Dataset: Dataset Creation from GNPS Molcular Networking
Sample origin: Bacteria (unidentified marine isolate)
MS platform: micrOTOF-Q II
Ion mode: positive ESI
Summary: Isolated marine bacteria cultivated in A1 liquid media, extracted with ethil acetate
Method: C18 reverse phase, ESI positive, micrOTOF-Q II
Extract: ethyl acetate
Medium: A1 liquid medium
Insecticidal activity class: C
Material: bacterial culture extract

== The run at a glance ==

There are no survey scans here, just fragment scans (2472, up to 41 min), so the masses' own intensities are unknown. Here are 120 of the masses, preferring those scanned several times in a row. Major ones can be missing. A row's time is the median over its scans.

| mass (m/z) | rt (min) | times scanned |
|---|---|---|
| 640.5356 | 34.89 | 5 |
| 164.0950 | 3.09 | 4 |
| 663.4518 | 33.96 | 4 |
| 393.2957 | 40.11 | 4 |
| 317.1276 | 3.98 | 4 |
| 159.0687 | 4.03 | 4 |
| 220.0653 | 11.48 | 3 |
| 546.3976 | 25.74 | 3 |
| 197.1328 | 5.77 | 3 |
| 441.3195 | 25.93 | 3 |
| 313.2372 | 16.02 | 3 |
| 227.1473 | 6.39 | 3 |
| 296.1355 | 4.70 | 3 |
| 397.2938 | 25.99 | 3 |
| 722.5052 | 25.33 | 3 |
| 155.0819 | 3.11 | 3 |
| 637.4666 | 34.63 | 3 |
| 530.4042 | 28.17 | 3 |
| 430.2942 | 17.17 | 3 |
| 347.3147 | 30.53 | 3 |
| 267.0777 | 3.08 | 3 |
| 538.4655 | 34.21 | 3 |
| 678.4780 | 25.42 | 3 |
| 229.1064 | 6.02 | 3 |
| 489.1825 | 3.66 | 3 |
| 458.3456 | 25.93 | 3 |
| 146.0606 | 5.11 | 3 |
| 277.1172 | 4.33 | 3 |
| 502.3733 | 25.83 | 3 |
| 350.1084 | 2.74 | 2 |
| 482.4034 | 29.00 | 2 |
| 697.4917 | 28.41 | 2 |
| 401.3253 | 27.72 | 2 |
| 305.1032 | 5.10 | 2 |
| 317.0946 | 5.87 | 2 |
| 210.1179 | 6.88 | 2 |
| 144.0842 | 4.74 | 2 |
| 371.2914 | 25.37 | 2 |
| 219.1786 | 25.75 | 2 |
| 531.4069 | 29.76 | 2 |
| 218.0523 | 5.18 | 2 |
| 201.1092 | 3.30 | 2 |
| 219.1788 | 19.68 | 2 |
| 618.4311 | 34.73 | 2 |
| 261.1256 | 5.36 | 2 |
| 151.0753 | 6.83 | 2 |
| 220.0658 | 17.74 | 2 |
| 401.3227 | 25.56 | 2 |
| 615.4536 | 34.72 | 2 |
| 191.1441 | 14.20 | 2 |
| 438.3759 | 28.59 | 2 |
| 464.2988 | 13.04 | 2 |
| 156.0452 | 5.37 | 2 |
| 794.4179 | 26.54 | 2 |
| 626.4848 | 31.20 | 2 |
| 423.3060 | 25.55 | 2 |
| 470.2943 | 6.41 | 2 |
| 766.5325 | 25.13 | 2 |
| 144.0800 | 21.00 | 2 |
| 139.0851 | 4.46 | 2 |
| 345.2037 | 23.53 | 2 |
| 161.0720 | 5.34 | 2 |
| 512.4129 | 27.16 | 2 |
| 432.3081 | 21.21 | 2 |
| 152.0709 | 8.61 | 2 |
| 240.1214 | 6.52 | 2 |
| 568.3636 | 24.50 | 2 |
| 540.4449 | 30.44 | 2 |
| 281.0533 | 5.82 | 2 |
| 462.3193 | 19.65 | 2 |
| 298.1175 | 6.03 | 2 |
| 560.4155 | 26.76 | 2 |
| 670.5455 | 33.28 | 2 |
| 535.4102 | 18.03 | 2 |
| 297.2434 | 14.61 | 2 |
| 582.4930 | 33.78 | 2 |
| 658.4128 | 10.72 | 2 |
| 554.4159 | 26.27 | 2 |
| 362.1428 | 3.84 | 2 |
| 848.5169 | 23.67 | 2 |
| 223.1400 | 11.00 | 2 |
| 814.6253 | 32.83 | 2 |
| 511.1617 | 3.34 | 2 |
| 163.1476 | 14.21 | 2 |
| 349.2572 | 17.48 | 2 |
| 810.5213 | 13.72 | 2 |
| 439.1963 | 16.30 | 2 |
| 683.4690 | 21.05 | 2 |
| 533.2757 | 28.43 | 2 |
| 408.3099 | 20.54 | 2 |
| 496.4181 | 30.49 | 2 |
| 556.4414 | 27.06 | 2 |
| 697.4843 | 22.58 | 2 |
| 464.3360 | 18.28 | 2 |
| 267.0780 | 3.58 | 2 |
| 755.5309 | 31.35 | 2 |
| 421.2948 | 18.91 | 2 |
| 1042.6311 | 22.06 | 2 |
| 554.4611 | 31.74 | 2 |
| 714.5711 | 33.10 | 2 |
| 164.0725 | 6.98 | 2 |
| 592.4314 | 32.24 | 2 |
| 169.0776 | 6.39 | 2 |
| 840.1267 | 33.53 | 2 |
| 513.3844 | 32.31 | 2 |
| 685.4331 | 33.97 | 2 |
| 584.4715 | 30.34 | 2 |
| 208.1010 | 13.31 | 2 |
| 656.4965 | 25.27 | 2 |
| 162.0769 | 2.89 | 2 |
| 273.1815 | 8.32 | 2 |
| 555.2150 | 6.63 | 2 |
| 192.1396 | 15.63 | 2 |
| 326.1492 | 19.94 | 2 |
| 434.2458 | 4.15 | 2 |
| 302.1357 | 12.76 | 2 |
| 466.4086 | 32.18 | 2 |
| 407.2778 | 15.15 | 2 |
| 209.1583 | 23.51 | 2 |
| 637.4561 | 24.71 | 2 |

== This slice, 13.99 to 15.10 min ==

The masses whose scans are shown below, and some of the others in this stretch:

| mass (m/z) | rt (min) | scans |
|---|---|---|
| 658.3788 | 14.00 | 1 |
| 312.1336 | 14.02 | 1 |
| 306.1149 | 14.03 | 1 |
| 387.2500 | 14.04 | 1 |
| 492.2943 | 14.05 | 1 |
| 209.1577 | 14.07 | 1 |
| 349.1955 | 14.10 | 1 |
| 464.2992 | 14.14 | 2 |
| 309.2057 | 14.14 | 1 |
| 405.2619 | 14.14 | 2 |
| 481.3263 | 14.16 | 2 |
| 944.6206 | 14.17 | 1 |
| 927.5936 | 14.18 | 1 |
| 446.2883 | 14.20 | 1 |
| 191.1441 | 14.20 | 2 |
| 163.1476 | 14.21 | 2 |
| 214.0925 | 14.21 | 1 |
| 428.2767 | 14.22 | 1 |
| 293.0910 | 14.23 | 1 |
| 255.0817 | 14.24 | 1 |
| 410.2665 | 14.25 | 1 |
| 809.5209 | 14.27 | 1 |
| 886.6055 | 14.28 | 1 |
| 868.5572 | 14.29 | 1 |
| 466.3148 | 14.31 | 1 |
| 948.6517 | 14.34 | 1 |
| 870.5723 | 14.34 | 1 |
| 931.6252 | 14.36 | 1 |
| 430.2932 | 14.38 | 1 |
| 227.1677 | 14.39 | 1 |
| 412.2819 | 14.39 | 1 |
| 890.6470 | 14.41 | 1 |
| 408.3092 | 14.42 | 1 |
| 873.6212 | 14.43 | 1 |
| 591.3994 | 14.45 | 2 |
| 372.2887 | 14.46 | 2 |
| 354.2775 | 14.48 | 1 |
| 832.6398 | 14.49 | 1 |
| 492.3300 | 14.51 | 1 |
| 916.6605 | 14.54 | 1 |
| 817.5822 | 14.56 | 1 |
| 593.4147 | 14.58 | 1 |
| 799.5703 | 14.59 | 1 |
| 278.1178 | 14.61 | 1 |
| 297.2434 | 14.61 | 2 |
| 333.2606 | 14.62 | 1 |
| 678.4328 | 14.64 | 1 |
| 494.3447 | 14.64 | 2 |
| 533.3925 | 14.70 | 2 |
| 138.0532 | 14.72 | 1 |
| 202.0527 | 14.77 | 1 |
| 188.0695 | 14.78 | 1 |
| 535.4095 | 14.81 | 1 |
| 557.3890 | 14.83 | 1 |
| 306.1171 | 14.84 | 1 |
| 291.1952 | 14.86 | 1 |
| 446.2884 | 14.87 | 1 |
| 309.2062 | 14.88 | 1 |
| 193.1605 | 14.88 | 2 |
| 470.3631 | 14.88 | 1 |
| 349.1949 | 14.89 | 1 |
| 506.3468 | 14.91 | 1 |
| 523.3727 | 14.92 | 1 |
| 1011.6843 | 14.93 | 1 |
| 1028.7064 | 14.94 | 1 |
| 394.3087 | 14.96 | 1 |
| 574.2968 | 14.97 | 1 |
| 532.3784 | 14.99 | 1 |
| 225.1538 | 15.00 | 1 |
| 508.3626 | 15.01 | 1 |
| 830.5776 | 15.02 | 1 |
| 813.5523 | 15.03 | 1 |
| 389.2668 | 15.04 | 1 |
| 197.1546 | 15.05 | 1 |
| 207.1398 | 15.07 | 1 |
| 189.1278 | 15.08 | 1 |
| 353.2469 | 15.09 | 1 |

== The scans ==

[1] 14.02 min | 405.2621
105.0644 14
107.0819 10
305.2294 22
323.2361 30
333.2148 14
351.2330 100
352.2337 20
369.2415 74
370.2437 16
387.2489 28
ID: C24H36O5, [M+H]+: 3a-7,12-diketo-cholanic-acid or an isomer (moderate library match). C1C(=O)C2C(CC(=O)C3(C)C(C(C)CCC(=O)O)CCC23)C2(C)CCC(O)CC12 Alternative with the same formula: CC(CCC(=O)O)C1CCC2C3C(=O)C(=O)C4CC(O)CCC4(C)C3CCC12C.
Peak formulas, by exact mass:
  m/z 305.2294 C16H33O5+
  m/z 323.2361 C23H31O+
  m/z 351.2330 C24H31O2+ (3 H2O lost)
  m/z 369.2415 C24H33O3+ (2 H2O lost)
  m/z 387.2489 C24H35O4+ (H2O lost)

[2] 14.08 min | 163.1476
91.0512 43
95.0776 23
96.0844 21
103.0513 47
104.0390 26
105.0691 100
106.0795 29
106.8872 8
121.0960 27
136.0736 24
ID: The ion is C12H19+. Some main peaks are unassigned, so the spectrum may be mixed.

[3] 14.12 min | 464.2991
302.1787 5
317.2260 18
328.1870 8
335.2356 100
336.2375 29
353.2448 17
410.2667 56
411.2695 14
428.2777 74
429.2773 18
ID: The ion is C26H42NO6+. Estimated probability 1.00. Likely class: Steroids and steroid derivatives.
Peak formulas, by exact mass:
  m/z 317.2260 C24H29+
  m/z 335.2356 C24H31O+
  m/z 353.2448 C24H33O2+
  m/z 410.2667 C26H36NO3+ (3 H2O lost)
  m/z 428.2777 C26H38NO4+ (2 H2O lost)

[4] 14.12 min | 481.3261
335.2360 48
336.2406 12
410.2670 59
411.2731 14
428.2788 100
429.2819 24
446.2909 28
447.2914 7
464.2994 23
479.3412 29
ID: Ion C26H45N2O6+, likely [M+NH4]+ of C26H41NO6; structure open. Estimated probability 0.85. Likely class: Steroids and steroid derivatives.
Peak formulas, by exact mass:
  m/z 335.2360 C24H31O+
  m/z 410.2670 C26H36NO3+
  m/z 428.2788 C26H38NO4+ (2 H2O + NH3 lost)
  m/z 446.2909 C26H40NO5+ (H2O + NH3 lost)
  m/z 464.2994 C26H42NO6+ (NH3 lost)
Candidates for C26H41NO6 [M+NH4]+, with the chance of each:
  7-oxo-glycodeoxycholate, CC(CCC(=O)NCC(=O)O)C1CCC2C3C(=O)CC4CC(O)CCC4(C)C3CC(O)C12C: 23%
  something else: 77%

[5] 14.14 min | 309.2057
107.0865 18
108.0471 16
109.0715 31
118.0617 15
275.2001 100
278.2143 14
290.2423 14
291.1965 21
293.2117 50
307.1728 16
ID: Tentative composition C18H29O4+.

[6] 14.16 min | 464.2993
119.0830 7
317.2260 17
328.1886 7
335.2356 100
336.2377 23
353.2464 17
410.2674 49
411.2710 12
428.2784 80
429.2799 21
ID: Comes out with scan 4, and together they fit one molecule, C26H41NO6, as [M+NH4]+ there and [M+H]+ here. That would make the ion C26H42NO6+.
Peak formulas, by exact mass:
  m/z 317.2260 C24H29+
  m/z 335.2356 C24H31O+
  m/z 353.2464 C24H33O2+
  m/z 410.2674 C26H36NO3+ (3 H2O lost)
  m/z 428.2784 C26H38NO4+ (2 H2O lost)
Candidates for C26H41NO6 [M+H]+, with the chance of each:
  7-oxo-glycodeoxycholate, CC(CCC(=O)NCC(=O)O)C1CCC2C3C(=O)CC4CC(O)CCC4(C)C3CC(O)C12C: 13%
  something else: 87%

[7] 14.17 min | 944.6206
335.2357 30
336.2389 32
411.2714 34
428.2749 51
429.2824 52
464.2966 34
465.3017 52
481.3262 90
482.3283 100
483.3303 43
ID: Appears at about the same time as scan 4, and together they fit one molecule, C26H41NO6, as [M+NH4]+ there and [2M+NH4]+ here. That would make the ion C52H86N3O12+.
Peak formulas, by exact mass:
  m/z 335.2357 C24H31O+

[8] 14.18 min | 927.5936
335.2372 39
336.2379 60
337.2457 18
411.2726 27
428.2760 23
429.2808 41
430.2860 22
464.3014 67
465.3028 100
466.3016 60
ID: Comes out with scan 4, and the two masses fit one molecule, C26H41NO6, as [M+NH4]+ there and [2M+H]+ here. So this ion is probably C52H83N2O12+.
Peak formulas, by exact mass:
  m/z 335.2372 C24H31O+
  m/z 336.2379 C16H34NO6+
  m/z 337.2457 C19H33N2O3+
  m/z 428.2760 C26H38NO4+

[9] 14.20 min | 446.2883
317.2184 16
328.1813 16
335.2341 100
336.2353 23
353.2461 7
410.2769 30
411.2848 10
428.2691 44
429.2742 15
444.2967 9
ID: Elutes with scan 4, and the two masses fit one molecule, C26H41NO6, as [M+NH4]+ there and [M+H-H2O]+ here. That would make the ion C26H40NO5+.
Peak formulas, by exact mass:
  m/z 335.2341 C24H31O+
  m/z 353.2461 C24H33O2+ (C2H7NO3 lost)

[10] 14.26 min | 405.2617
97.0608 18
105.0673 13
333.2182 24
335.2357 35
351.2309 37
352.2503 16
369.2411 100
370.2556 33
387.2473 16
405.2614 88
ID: Ion C24H37O5+, likely [M+H]+ of C24H36O5; structure open. Estimated probability 0.71.
Peak formulas, by exact mass:
  m/z 333.2182 C24H29O+
  m/z 351.2309 C24H31O2+ (3 H2O lost)
  m/z 369.2411 C24H33O3+ (2 H2O lost)
  m/z 387.2473 C24H35O4+ (H2O lost)
  m/z 405.2614 precursor
Candidates for C24H36O5 [M+H]+, with the chance of each:
  2beta,3beta-Dihydroxy-6-oxo-5alpha-chol-7-en-24-oic acid, CC(CCC(=O)O)C1CCC2C3=CC(=O)C4CC(O)C(O)CC4(C)C3CCC21C: 20%
  7alpha,12alpha-dihydroxy-3-oxochol-4-en-24-oate, CC(CCC(=O)O)C1CCC2C3C(O)CC4=CC(=O)CCC4(C)C3CC(O)C12C: 4%
  CC(CCC(=O)O)C1CCC2C3C(=O)CC4=CC(O)CC(O)C4(C)C3CCC12C: 4%
  something else: 72%

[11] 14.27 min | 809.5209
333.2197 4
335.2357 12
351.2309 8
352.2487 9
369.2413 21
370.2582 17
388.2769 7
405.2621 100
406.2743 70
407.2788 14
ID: The ion is C48H73O10+. Estimated probability 0.94. Likely class: Steroids and steroid derivatives.
Peak formulas, by exact mass:
  m/z 335.2357 C24H31O+
  m/z 351.2309 C24H31O2+
  m/z 369.2413 C24H33O3+
  m/z 405.2621 C24H37O5+

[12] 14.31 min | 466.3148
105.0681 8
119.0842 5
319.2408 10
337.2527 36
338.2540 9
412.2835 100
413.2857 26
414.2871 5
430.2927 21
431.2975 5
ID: The ion is C26H44NO6+. Estimated probability 1.00. Likely class: Steroids and steroid derivatives.
Peak formulas, by exact mass:
  m/z 105.0681 C8H9+
  m/z 119.0842 C9H11+
  m/z 319.2408 C24H31+
  m/z 337.2527 C24H33O+
  m/z 412.2835 C26H38NO3+ (3 H2O lost)
  m/z 430.2927 C26H40NO4+ (2 H2O lost)

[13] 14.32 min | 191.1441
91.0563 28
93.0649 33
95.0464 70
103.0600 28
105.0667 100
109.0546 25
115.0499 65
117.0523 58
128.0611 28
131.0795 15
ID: Unknown.

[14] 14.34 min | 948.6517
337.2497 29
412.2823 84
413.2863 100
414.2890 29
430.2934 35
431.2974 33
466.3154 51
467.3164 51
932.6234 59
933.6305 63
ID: Tentatively glycocholic acid, CC(CCC(=O)NCC(=O)O)C1CCC2C3C(O)CC4CC(O)CCC4(C)C3CC(O)C12C (C26H43NO6, [2M+NH4]+). Estimated probability 0.53. Likely class: Steroids and steroid derivatives. Another ion of the same compound would help confirm this.
Peak formulas, by exact mass:
  m/z 431.2974 C23H43O7+
  m/z 932.6234 C51H86N3O12+ (CH4 lost)

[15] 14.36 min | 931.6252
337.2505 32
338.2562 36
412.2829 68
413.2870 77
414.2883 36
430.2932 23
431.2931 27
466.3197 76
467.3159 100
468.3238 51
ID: Elutes with scan 14, and the two masses fit one molecule, C26H43NO6, as [2M+NH4]+ there and [2M+H]+ here. That would make the ion C52H87N2O12+.
Peak formulas, by exact mass:
  m/z 412.2829 C26H38NO3+
  m/z 430.2932 C26H40NO4+
  m/z 468.3238 C33H42NO+

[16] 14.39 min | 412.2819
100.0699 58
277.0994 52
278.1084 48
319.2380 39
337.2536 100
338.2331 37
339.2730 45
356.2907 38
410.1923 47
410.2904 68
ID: The ion is C26H38NO3+. Possibly formed in the source. Some main peaks are unassigned, so the spectrum may be mixed.

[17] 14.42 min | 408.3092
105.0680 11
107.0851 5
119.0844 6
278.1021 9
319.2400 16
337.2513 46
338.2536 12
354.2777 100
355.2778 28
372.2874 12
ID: Ion C24H42NO4+, likely [M+H]+ of C24H41NO4; structure open. Estimated probability 0.99. Likely class: Steroids and steroid derivatives.
Peak formulas, by exact mass:
  m/z 105.0680 C8H9+
  m/z 107.0851 C8H11+
  m/z 119.0844 C9H11+
  m/z 319.2400 C24H31+
  m/z 337.2513 C24H33O+
  m/z 354.2777 C24H36NO+ (3 H2O lost)
  m/z 372.2874 C24H38NO2+ (2 H2O lost)
Candidates for C24H41NO4 [M+H]+, with the chance of each:
  CC(CCC(N)=O)C1CCC2C3C(O)CC4CC(O)CCC4(C)C3CC(O)C12C: 20%
  CC(CCC(N)=O)C1CCC2C3C(O)C(O)C4CC(O)CCC4(C)C3CCC12C (in silico): 3%
  something else: 77%

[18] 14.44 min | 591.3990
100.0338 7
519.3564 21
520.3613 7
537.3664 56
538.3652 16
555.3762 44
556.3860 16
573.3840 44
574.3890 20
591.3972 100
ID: Losses from the precursor: H2O to 573.3840, 2 H2O to 555.3762, 3 H2O to 537.3664. Tentative formulas, best first: C33H55N2O7+, score 0.10.

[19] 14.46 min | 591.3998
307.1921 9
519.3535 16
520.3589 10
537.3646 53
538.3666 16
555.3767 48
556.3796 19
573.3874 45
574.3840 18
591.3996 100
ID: Losses from the precursor: H2O to 573.3874, 2 H2O to 555.3767, 3 H2O to 537.3646. Tentative formulas, best first: C31H56N2NaO7+, score 0.61; C33H55N2O7+, score 0.39. If right, neutral C31H56N2O7, [M+Na]+.

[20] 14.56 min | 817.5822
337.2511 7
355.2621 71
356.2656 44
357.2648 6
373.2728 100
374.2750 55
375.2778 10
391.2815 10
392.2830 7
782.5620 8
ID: The ion is C48H81O10+. Estimated probability 1.00. Likely class: Steroids and steroid derivatives.
Peak formulas, by exact mass:
  m/z 337.2511 C24H33O+
  m/z 355.2621 C24H35O2+
  m/z 373.2728 C24H37O3+
  m/z 391.2815 C24H39O4+

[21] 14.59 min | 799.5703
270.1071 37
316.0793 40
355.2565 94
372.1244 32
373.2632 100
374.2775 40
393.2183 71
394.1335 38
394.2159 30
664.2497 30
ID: The ion is C48H79O9+. Another ion of the same compound would help confirm this.

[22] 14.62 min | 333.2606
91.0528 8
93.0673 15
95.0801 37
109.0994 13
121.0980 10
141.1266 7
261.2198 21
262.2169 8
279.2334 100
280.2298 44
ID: Tentative composition C18H37O5+. The call may need more than this one scan. Estimated probability 0.59.
Peak formulas, by exact mass:
  m/z 91.0528 C7H7+
  m/z 109.0994 C8H13+
  m/z 141.1266 C9H17O+
  m/z 261.2198 C18H29O+
  m/z 279.2334 C18H31O2+ (3 H2O lost)

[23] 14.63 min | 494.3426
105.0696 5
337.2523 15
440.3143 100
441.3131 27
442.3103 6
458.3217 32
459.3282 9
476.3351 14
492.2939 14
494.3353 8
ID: Ion C28H48NO6+, likely [M+H]+ of C28H47NO6; structure open. Estimated probability 0.95. Likely class: Steroids and steroid derivatives.
Peak formulas, by exact mass:
  m/z 105.0696 C8H9+
  m/z 440.3143 C28H42NO3+ (3 H2O lost)
  m/z 442.3103 C24H44NO6+ (C4H4 lost)
  m/z 458.3217 C28H44NO4+ (2 H2O lost)
  m/z 476.3351 C28H46NO5+ (H2O lost)
Candidates for C28H47NO6 [M+H]+, with the chance of each:
  CCOC(=O)CNC(=O)CCC(C)C1CCC2C3C(O)CC4CC(O)CCC4(C)C3CC(O)C12C: 21%
  something else: 79%

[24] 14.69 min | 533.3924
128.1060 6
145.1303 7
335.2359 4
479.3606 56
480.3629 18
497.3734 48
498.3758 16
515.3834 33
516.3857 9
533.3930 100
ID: Ion C31H53N2O5+, likely [M+H]+ of C31H52N2O5; structure open. Estimated probability 0.92. Likely class: Steroids and steroid derivatives.
Peak formulas, by exact mass:
  m/z 128.1060 C7H14NO+
  m/z 479.3606 C31H47N2O2+ (3 H2O lost)
  m/z 497.3734 C31H49N2O3+ (2 H2O lost)
  m/z 515.3834 C31H51N2O4+ (H2O lost)
  m/z 533.3930 precursor
Candidates for C31H52N2O5 [M+H]+, with the chance of each:
  CC(=O)NCCCCCNC(=O)CCC(C)C1CCC2C3C(=O)CC4CC(O)CCC4(C)C3CC(O)C12C (in silico): 19%
  something else: 81%

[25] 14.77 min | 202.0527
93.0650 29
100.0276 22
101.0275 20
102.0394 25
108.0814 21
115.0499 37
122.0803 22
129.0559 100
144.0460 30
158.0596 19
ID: Low-mass fragments fit 108.0814 C7H10N+.

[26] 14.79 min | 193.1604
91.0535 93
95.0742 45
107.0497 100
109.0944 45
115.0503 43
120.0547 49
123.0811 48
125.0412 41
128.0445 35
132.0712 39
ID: Tentative formulas, best first: C13H21O+, score 0.24.

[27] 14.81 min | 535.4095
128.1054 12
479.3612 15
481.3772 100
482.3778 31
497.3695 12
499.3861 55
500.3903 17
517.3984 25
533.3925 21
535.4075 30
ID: Ion C31H55N2O5+, likely [M+H]+ of C31H54N2O5; structure open. Estimated probability 0.97. Likely class: Steroids and steroid derivatives.
Peak formulas, by exact mass:
  m/z 128.1054 C7H14NO+
  m/z 481.3772 C31H49N2O2+ (3 H2O lost)
  m/z 499.3861 C31H51N2O3+ (2 H2O lost)
  m/z 517.3984 C31H53N2O4+ (H2O lost)
  m/z 535.4075 precursor
Candidates for C31H54N2O5 [M+H]+, with the chance of each:
  N-acetyl-cadaverine-CA, CC(=O)NCCCCCNC(=O)CCC(C)C1CCC2C3C(O)CC4CC(O)CCC4(C)C3CC(O)C12C (in silico): 10%
  CC(=O)NCCCCCNC(=O)CCC(C)C1CCC2C3C(O)C(O)C4CC(O)CCC4(C)C3CCC12C (in silico): 4%
  something else: 86%

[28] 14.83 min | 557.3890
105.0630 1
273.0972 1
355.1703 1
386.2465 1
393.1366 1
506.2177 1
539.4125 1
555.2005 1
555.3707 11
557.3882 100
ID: Appears at about the same time as scan 27, and together they fit one molecule, C31H54N2O5, as [M+H]+ there and [M+Na]+ here. The ion is then C31H54N2NaO5+.

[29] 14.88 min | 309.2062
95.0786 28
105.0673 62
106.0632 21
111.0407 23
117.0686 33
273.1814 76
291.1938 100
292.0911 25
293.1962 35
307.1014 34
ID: Losses from the precursor: H2O to 291.1938.

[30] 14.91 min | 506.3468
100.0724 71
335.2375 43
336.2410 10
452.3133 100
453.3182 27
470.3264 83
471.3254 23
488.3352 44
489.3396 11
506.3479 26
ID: Ion C29H48NO6+, likely [M+H]+ of C29H47NO6; structure open. Estimated probability 0.96. Likely class: Steroids and steroid derivatives.
Peak formulas, by exact mass:
  m/z 335.2375 C17H35O6+
  m/z 452.3133 C29H42NO3+ (3 H2O lost)
  m/z 470.3264 C29H44NO4+ (2 H2O lost)
  m/z 488.3352 C29H46NO5+ (H2O lost)
  m/z 506.3479 precursor

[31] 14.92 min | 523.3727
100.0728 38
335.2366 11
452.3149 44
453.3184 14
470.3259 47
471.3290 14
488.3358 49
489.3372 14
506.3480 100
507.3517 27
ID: Comes out with scan 30, and together they fit one molecule, C29H47NO6, as [M+H]+ there and [M+NH4]+ here. So this ion is probably C29H51N2O6+.
Peak formulas, by exact mass:
  m/z 452.3149 C29H42NO3+
  m/z 470.3259 C29H44NO4+ (2 H2O + NH3 lost)
  m/z 488.3358 C29H46NO5+ (H2O + NH3 lost)
  m/z 506.3480 C29H48NO6+ (NH3 lost)

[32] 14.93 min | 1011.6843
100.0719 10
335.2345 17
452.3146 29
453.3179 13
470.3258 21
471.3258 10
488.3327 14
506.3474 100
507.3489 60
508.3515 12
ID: Elutes with scan 30, and the two masses fit one molecule, C29H47NO6, as [M+H]+ there and [2M+H]+ here. So this ion is probably C58H95N2O12+.
Peak formulas, by exact mass:
  m/z 506.3474 C29H48NO6+

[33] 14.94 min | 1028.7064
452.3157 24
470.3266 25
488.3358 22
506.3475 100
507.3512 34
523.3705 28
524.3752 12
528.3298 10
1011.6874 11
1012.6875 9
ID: Comes out with scan 30, and the two masses fit one molecule, C29H47NO6, as [M+H]+ there and [2M+NH4]+ here. That would make the ion C58H98N3O12+.
Peak formulas, by exact mass:
  m/z 1011.6874 C58H95N2O12+ (NH3 lost)
  m/z 1012.6875 C57H94N3O12+ (CH4 lost)

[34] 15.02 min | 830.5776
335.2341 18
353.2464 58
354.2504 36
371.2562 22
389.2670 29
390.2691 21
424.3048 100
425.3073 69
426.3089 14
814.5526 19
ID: [2M+NH4]+ of C24H38O5; a weak lead is 3-alpha-7-beta-12-keto, CC(CCC(=O)O)C1CCC2C3C(O)CC4CC(O)CCC4(C)C3CC(=O)C12C or something close to it. Another ion of the same compound would help confirm this. Estimated probability 0.55.
Peak formulas, by exact mass:
  m/z 335.2341 C24H31O+
  m/z 353.2464 C24H33O2+
  m/z 354.2504 C16H36NO7+
  m/z 371.2562 C24H35O3+
  m/z 389.2670 C24H37O4+
  m/z 424.3048 C24H42NO5+

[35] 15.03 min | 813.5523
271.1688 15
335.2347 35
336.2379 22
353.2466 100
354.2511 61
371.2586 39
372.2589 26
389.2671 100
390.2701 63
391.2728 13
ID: Comes out with scan 34, and the two masses fit one molecule, C24H38O5, as [2M+NH4]+ there and [2M+H]+ here. That would make the ion C48H77O10+.
Peak formulas, by exact mass:
  m/z 271.1688 C18H23O2+
  m/z 335.2347 C24H31O+
  m/z 353.2466 C24H33O2+
  m/z 371.2586 C24H35O3+
  m/z 389.2671 C24H37O4+

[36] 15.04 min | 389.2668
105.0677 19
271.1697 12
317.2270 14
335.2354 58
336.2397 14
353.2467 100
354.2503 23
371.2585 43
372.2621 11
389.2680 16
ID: Elutes with scan 34, and the two masses fit one molecule, C24H38O5, as [2M+NH4]+ there and [M+H-H2O]+ here. That would make the ion C24H37O4+.
Peak formulas, by exact mass:
  m/z 105.0677 C8H9+
  m/z 271.1697 C18H23O2+
  m/z 317.2270 C24H29+
  m/z 335.2354 C24H31O+ (3 H2O lost)
  m/z 353.2467 C24H33O2+ (2 H2O lost)
  m/z 371.2585 C24H35O3+ (H2O lost)
  m/z 389.2680 precursor

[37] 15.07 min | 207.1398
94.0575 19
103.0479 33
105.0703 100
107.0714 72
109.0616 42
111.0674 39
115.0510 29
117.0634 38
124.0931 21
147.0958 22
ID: Unassigned.

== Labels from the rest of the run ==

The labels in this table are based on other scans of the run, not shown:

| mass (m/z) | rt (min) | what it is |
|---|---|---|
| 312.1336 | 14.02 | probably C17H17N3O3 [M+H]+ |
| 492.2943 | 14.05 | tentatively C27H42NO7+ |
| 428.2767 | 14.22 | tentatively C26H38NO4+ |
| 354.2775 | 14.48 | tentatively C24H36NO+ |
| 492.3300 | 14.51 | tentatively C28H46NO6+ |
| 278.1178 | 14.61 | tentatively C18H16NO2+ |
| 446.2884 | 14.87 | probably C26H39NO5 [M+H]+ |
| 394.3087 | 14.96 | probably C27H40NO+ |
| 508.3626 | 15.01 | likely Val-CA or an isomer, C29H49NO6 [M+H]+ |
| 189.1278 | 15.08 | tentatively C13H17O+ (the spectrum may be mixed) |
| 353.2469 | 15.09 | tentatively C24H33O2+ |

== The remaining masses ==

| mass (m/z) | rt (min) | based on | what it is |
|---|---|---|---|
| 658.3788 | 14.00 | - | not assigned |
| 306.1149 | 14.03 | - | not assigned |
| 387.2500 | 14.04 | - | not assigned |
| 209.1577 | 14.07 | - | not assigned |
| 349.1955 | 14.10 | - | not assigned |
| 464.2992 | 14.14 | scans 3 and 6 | probably C26H41NO6 [M+H]+ |
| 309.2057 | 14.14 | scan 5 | tentatively C18H29O4+ |
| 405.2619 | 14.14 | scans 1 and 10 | tentatively 3a-7,12-diketo-cholanic-acid or an isomer, C24H36O5 [M+H]+ |
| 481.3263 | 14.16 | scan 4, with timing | probably [M+NH4]+ of the molecule that gives 464.2992 (C26H41NO6) |
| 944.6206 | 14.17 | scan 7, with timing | probably [2M+NH4]+ of the molecule that gives 464.2992 (C26H41NO6) |
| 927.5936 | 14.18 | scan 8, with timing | probably [2M+H]+ of the molecule that gives 464.2992 (C26H41NO6) |
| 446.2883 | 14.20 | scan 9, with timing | probably [M+H-H2O]+ of the molecule that gives 464.2992 (C26H41NO6) |
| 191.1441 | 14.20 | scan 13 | not assigned |
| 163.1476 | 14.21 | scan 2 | probably C12H19+ (the spectrum may be mixed) |
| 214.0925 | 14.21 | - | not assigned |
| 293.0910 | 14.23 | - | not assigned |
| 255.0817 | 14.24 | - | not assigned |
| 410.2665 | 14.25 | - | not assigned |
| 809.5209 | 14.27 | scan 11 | C48H73O10+ |
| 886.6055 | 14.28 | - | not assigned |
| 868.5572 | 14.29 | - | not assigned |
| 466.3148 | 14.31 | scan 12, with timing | probably [M+H]+ of the molecule that gives 948.6517 (tentatively glycocholic acid) |
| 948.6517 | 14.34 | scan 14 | tentatively glycocholic acid, C26H43NO6 [2M+NH4]+ |
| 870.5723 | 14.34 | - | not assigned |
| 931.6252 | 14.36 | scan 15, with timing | probably [2M+H]+ of the molecule that gives 948.6517 (tentatively glycocholic acid) |
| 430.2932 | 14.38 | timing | probably [M+H-2H2O]+ of the molecule that gives 948.6517 (tentatively glycocholic acid) |
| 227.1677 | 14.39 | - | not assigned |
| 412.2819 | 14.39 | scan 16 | probably C26H38NO3+ (the spectrum may be mixed) |
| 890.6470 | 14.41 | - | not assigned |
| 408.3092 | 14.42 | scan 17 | probably C24H41NO4 [M+H]+ |
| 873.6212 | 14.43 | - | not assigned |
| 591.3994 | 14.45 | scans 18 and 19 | not assigned |
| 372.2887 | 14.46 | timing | probably [M+H-2H2O]+ of the molecule that gives 408.3092 (C24H41NO4) |
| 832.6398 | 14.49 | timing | probably [2M+NH4]+ of the molecule that gives 408.3092 (C24H41NO4) |
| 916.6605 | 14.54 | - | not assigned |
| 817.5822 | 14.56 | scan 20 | C48H81O10+ |
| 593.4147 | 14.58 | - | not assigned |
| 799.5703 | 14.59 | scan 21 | probably C48H79O9+ |
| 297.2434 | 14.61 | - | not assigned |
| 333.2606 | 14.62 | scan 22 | tentatively C18H37O5+ |
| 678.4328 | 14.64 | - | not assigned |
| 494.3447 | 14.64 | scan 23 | probably C28H47NO6 [M+H]+ |
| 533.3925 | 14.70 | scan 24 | probably C31H52N2O5 [M+H]+ |
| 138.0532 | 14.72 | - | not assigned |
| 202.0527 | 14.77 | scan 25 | not assigned |
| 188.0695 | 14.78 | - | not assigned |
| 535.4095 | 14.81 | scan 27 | probably C31H54N2O5 [M+H]+ |
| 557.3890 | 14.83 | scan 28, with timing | probably [M+Na]+ of the molecule that gives 535.4095 (C31H54N2O5) |
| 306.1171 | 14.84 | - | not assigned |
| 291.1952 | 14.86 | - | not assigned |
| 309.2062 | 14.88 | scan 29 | not assigned |
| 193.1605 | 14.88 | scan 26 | not assigned |
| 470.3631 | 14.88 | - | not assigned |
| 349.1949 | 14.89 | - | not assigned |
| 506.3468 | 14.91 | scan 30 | probably C29H47NO6 [M+H]+ |
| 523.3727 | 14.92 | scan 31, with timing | probably [M+NH4]+ of the molecule that gives 506.3468 (C29H47NO6) |
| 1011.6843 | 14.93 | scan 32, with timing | probably [2M+H]+ of the molecule that gives 506.3468 (C29H47NO6) |
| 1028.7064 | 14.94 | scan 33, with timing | probably [2M+NH4]+ of the molecule that gives 506.3468 (C29H47NO6) |
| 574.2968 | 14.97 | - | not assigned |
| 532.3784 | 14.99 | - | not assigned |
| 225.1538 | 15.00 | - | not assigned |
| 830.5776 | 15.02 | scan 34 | tentatively 3-alpha-7-beta-12-keto or an isomer, C24H38O5 [2M+NH4]+ |
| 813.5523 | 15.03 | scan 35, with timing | probably [2M+H]+ of the molecule that gives 830.5776 (tentatively 3-alpha-7-beta-12-keto or an isomer) |
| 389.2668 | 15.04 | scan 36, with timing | probably [M+H-H2O]+ of the molecule that gives 830.5776 (tentatively 3-alpha-7-beta-12-keto or an isomer) |
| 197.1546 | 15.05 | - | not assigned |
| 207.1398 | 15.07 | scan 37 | not assigned |

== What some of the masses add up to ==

- At 14.14 min, 5 masses probably come from one molecule, C26H41NO6: 464.2992 [M+H]+, 481.3263 [M+NH4]+, 446.2883 [M+H-H2O]+, 927.5936 [2M+H]+ and 944.6206 [2M+NH4]+.
- At 14.34 min, 4 masses probably come from one molecule, tentatively glycocholic acid (C26H43NO6): 948.6517 [2M+NH4]+, 466.3148 [M+H]+, 430.2932 [M+H-2H2O]+ and 931.6252 [2M+H]+.
- At 14.42 min, 3 masses probably come from one molecule, C24H41NO4: 408.3092 [M+H]+, 372.2887 [M+H-2H2O]+ and 832.6398 [2M+NH4]+.
- At 14.81 min, 2 masses probably come from one molecule, C31H54N2O5: 535.4095 [M+H]+ and 557.3890 [M+Na]+.
- At 14.91 min, 4 masses probably come from one molecule, C29H47NO6: 506.3468 [M+H]+, 523.3727 [M+NH4]+, 1011.6843 [2M+H]+ and 1028.7064 [2M+NH4]+.
- At 15.02 min, 3 masses probably come from one molecule, tentatively 3-alpha-7-beta-12-keto or an isomer (C24H38O5): 830.5776 [2M+NH4]+, 389.2668 [M+H-H2O]+ and 813.5523 [2M+H]+.